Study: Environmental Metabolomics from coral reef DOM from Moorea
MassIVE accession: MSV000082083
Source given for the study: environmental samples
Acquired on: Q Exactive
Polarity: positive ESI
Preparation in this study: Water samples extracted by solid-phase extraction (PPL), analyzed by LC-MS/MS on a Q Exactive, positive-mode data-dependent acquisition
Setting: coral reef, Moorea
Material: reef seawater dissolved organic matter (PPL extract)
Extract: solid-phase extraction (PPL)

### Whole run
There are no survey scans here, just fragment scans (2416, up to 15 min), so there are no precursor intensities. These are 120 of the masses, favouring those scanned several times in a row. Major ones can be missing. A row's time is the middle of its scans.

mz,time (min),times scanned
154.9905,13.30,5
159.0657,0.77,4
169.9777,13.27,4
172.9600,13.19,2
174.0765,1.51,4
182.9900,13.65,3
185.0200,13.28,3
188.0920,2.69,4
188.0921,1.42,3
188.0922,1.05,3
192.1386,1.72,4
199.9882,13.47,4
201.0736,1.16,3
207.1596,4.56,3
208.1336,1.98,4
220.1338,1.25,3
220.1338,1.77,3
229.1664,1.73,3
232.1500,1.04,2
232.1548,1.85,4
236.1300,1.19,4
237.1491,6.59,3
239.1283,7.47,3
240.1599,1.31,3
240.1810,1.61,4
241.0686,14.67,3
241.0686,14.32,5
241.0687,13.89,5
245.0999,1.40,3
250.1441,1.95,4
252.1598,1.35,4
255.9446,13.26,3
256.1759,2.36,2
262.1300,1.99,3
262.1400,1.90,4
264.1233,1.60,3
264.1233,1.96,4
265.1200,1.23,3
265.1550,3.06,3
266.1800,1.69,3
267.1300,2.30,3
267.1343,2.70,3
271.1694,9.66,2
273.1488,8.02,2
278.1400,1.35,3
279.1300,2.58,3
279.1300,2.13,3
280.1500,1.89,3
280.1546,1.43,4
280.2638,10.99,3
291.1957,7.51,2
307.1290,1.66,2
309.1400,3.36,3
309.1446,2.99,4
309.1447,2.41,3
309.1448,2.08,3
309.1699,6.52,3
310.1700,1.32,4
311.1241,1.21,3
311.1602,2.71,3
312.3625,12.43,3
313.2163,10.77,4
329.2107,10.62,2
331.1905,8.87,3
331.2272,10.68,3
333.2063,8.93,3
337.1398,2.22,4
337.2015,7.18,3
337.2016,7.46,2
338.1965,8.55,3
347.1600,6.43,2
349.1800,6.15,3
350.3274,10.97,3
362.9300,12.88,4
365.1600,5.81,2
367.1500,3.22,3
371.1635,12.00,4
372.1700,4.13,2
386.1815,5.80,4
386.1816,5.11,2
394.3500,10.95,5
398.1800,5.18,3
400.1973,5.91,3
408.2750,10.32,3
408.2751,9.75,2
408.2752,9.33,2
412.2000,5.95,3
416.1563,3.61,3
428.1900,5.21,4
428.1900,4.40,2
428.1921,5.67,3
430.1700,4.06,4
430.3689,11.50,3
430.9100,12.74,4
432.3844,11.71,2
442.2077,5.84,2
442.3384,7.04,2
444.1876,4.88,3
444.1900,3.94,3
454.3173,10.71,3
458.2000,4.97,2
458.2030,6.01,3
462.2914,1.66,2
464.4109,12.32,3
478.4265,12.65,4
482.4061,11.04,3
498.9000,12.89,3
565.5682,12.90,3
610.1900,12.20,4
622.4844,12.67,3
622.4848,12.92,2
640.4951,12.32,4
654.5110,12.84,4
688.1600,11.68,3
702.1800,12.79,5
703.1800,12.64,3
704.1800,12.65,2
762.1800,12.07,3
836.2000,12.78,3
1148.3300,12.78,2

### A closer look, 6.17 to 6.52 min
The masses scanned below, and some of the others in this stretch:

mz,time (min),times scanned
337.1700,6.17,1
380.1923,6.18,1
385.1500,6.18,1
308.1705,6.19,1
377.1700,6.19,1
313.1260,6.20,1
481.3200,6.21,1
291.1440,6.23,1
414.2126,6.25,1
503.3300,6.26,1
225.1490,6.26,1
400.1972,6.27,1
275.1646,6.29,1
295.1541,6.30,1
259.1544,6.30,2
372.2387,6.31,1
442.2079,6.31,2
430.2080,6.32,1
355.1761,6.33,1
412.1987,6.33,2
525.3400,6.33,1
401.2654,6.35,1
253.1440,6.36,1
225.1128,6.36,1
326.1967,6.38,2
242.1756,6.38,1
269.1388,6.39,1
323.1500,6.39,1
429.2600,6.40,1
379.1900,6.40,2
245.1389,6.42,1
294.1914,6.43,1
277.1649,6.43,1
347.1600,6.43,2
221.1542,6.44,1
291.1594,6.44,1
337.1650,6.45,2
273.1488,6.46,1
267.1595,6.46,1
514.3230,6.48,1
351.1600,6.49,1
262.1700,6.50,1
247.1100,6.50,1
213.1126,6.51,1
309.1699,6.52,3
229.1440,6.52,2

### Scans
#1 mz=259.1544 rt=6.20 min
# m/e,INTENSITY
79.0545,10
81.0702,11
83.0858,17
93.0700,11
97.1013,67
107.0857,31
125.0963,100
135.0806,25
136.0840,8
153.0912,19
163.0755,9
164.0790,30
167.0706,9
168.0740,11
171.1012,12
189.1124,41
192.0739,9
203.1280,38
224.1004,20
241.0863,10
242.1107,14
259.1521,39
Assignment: Composition C13H23O5+; not identified further.

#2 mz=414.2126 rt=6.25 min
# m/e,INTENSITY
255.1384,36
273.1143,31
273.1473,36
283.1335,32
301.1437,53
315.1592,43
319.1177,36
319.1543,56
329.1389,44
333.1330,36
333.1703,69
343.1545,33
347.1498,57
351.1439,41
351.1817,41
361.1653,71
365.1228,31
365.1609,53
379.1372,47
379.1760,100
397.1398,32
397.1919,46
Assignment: Likely formula C20H28O8 ([M+NH4]+, ion C20H32NO8+).

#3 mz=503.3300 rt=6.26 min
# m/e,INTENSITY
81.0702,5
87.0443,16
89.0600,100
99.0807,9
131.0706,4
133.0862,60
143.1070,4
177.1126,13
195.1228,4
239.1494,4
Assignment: Fragments with one fitting formula: 133.0862 C6H13O3+, 99.0807 C6H11O+, 89.0600 C4H9O2+, 87.0443 C4H7O2+, 81.0702 C6H9+. Often a marker: 133.0862 (polyethylene glycol unit), 89.0600 (polyethylene glycol unit); isomers are possible.

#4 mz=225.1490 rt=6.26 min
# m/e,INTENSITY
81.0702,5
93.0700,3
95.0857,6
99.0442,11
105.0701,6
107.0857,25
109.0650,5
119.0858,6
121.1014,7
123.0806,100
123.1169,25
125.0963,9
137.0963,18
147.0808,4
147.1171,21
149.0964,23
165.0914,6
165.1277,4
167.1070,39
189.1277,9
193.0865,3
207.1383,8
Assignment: Composition C13H21O3+; not identified further.

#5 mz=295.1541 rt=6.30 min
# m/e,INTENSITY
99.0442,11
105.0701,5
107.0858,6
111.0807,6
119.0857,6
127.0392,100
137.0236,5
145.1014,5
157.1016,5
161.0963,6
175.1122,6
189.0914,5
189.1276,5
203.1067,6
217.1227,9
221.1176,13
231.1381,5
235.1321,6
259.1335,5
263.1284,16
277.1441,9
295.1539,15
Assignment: Composition C16H23O5+; not identified further.

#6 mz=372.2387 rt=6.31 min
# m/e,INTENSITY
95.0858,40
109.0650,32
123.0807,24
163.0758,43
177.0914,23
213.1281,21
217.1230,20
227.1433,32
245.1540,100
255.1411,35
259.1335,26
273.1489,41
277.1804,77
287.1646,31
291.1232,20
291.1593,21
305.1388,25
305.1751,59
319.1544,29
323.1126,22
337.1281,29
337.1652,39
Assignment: Likely formula C19H30O6 ([M+NH4]+, ion C19H34NO6+).

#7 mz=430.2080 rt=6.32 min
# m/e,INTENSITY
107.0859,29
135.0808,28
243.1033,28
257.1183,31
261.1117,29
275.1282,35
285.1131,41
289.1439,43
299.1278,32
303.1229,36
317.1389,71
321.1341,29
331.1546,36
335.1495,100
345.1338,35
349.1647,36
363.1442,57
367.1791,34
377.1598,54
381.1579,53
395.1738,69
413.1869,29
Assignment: Likely formula C20H28O9 ([M+NH4]+, ion C20H32NO9+).

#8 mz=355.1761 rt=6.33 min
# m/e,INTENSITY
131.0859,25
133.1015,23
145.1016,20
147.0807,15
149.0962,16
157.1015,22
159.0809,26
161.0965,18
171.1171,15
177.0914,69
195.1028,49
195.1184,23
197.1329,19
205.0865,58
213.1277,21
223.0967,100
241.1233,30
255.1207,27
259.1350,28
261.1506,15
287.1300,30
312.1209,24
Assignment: Best ion formula, uncertain: C18H27O7+.

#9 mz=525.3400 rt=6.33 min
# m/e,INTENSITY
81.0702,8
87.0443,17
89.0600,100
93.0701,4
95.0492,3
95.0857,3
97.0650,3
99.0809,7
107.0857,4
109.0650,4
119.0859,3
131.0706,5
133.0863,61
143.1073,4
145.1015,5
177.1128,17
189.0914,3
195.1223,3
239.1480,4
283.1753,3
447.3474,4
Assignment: Fragments with one fitting formula: 133.0863 C6H13O3+, 99.0809 C6H11O+, 89.0600 C4H9O2+, 87.0443 C4H7O2+, 81.0702 C6H9+. Often a marker: 133.0863 (polyethylene glycol unit), 89.0600 (polyethylene glycol unit); isomers are possible. Ranked ion formulas (unconfirmed): C27H50NaO8+, score 0.22; C24H49N2O10+, score 0.15.

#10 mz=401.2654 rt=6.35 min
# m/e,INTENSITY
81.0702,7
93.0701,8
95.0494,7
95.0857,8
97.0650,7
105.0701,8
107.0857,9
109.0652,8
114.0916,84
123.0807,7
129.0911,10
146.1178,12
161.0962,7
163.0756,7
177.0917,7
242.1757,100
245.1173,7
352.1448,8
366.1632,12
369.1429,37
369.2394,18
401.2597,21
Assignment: Neutral losses: CH4O to 369.2394. Likely formula C20H36N2O6 ([M+H]+, ion C20H37N2O6+). Likely class: Fatty Acyls. This scan alone may not settle the call.

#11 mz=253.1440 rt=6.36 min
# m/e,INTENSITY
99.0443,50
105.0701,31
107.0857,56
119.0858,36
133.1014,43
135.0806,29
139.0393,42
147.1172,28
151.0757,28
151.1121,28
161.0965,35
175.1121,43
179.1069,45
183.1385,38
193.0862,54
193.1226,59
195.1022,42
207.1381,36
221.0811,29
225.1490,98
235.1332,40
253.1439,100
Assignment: Composition C14H21O4+; not identified further.

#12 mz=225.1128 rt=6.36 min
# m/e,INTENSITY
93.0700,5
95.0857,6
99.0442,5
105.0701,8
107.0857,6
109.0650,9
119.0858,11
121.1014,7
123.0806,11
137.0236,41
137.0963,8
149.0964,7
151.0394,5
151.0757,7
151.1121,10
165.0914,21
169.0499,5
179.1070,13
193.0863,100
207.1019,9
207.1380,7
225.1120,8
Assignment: Composition C12H17O4+; not identified further.

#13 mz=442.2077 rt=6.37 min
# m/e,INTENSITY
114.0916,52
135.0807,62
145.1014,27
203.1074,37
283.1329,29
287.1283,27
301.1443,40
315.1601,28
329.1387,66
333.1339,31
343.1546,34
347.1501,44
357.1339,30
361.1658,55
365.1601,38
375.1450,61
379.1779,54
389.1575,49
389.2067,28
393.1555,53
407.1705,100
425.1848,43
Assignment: Composition C21H32NO9+; not identified further.

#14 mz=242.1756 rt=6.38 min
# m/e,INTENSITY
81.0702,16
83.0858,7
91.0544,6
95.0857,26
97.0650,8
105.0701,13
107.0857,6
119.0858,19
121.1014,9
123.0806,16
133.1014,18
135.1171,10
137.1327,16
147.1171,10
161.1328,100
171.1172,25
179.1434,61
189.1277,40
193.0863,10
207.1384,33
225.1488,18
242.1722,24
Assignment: Composition C13H24NO3+; not identified further.

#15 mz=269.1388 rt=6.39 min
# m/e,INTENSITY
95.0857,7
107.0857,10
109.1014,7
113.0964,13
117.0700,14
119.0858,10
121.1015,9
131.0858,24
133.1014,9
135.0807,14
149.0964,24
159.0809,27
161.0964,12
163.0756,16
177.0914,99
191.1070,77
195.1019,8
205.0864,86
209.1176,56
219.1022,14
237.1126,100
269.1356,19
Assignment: Likely formula C14H20O5 ([M+H]+, ion C14H21O5+).

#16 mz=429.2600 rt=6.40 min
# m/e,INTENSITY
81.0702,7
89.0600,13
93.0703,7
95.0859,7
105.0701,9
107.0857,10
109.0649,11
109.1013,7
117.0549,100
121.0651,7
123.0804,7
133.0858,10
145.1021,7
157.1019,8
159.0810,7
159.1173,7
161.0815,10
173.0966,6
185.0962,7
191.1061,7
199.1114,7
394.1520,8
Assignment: Fragments with one fitting formula: 117.0549 C5H9O3+, 109.0649 C7H9O+, 107.0857 C8H11+, 105.0701 C8H9+, 89.0600 C4H9O2+.

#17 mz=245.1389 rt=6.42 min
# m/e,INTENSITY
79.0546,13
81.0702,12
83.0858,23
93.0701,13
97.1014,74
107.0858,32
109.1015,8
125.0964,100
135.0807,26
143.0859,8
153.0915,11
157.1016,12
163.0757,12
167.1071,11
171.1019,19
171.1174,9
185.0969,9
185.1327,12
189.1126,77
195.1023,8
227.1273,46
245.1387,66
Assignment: Composition C12H21O5+; not identified further.

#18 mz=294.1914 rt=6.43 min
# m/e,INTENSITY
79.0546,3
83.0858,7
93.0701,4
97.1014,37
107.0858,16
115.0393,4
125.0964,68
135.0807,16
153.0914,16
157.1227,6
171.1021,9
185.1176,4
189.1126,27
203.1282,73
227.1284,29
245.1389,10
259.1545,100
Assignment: Likely formula C13H24O6 ([M+NH4]+, ion C13H28NO6+).
Ranked candidates for C13H24O6 [M+NH4]+:
  9-O-(2,3-dihydroxypropyl) 1-O-methyl nonanedioate, COC(=O)CCCCCCCC(=O)OCC(O)CO (in silico) 0.09
  COC(=O)CCCCCCCC(=O)OC(CO)CO (in silico) 0.03
  none of these 0.88

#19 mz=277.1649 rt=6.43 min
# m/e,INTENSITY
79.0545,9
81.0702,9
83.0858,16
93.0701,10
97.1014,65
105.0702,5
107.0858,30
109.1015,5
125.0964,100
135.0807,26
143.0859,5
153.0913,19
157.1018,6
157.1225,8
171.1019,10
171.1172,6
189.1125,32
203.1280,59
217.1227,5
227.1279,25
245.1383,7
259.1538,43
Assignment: Comes out with scan 18, and the two masses fit one molecule, C13H24O6, as [M+NH4]+ there and [M+H]+ here. The ion is then C13H25O6+.
Ranked candidates for C13H24O6 [M+H]+:
  9-O-(2,3-dihydroxypropyl) 1-O-methyl nonanedioate, COC(=O)CCCCCCCC(=O)OCC(O)CO (in silico) 0.07
  none of these 0.93

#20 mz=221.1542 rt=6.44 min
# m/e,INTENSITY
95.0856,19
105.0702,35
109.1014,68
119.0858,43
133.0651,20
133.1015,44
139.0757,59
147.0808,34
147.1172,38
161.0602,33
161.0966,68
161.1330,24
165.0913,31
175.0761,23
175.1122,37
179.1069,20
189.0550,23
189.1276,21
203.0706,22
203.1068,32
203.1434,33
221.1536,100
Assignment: Composition C14H21O2+; not identified further.

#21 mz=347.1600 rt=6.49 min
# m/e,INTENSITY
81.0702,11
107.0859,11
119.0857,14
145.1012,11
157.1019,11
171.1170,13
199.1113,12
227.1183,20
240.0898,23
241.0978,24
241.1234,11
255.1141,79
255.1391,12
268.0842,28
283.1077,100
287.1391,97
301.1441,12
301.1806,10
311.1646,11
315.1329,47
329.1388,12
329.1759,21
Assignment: Neutral losses: CH4O to 315.1329, C2H4O2 to 287.1391. Likely formula C18H22N2O5 ([M+H]+, ion C18H23N2O5+).

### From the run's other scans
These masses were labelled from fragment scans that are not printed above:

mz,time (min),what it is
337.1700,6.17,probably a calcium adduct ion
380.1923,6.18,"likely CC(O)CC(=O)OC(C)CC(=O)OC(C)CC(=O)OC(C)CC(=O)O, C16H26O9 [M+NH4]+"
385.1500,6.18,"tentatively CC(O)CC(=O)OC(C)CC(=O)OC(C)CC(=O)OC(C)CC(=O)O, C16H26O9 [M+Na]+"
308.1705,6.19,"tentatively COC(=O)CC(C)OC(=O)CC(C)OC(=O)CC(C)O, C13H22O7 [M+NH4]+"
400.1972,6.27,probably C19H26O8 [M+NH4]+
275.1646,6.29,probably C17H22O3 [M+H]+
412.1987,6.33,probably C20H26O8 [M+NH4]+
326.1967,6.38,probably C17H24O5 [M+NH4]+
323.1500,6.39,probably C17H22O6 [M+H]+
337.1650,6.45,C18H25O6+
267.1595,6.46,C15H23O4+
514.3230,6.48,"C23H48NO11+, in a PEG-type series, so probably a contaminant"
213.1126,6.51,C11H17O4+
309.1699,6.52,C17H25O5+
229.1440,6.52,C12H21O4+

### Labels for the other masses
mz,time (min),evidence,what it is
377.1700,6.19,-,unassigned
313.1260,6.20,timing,probably [M+Na]+ of the molecule that gives 308.1705 (tentatively COC(=O)CC(C)OC(=O)CC(C)OC(=O)CC(C)O)
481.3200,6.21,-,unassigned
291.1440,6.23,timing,probably [M+H]+ of the molecule that gives 308.1705 (tentatively COC(=O)CC(C)OC(=O)CC(C)OC(=O)CC(C)O)
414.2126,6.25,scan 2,probably C20H28O8 [M+NH4]+
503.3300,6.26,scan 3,unassigned
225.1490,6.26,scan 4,C13H21O3+
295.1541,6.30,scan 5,C16H23O5+
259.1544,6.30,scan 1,C13H23O5+
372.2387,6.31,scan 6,probably C19H30O6 [M+NH4]+
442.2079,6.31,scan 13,C21H32NO9+
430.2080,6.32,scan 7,probably C20H28O9 [M+NH4]+
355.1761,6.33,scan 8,tentatively C18H27O7+
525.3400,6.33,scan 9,unassigned
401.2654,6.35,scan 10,probably C20H36N2O6 [M+H]+
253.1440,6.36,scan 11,C14H21O4+
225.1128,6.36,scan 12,C12H17O4+
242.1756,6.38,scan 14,C13H24NO3+
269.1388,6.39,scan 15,probably C14H20O5 [M+H]+
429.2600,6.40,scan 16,unassigned
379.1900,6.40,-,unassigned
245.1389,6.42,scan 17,C12H21O5+
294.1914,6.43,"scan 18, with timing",probably [M+NH4]+ of the molecule that gives 277.1649 (C13H24O6)
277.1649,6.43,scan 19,probably C13H24O6 [M+H]+
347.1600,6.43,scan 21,probably C18H22N2O5 [M+H]+
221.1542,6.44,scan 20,C14H21O2+
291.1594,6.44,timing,probably [M+H-H2O]+ of the molecule that gives 326.1967 (C17H24O5)
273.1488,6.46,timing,probably [M+H-2H2O]+ of the molecule that gives 326.1967 (C17H24O5)
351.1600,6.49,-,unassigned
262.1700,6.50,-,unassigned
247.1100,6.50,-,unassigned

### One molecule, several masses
- At 6.19 min, 3 masses probably come from one molecule, tentatively COC(=O)CC(C)OC(=O)CC(C)OC(=O)CC(C)O (C13H22O7): 308.1705 [M+NH4]+, 291.1440 [M+H]+ and 313.1260 [M+Na]+.
- At 6.38 min, 3 masses probably come from one molecule, C17H24O5: 326.1967 [M+NH4]+, 291.1594 [M+H-H2O]+ and 273.1488 [M+H-2H2O]+.
- At 6.43 min, 2 masses probably come from one molecule, C13H24O6: 277.1649 [M+H]+ and 294.1914 [M+NH4]+.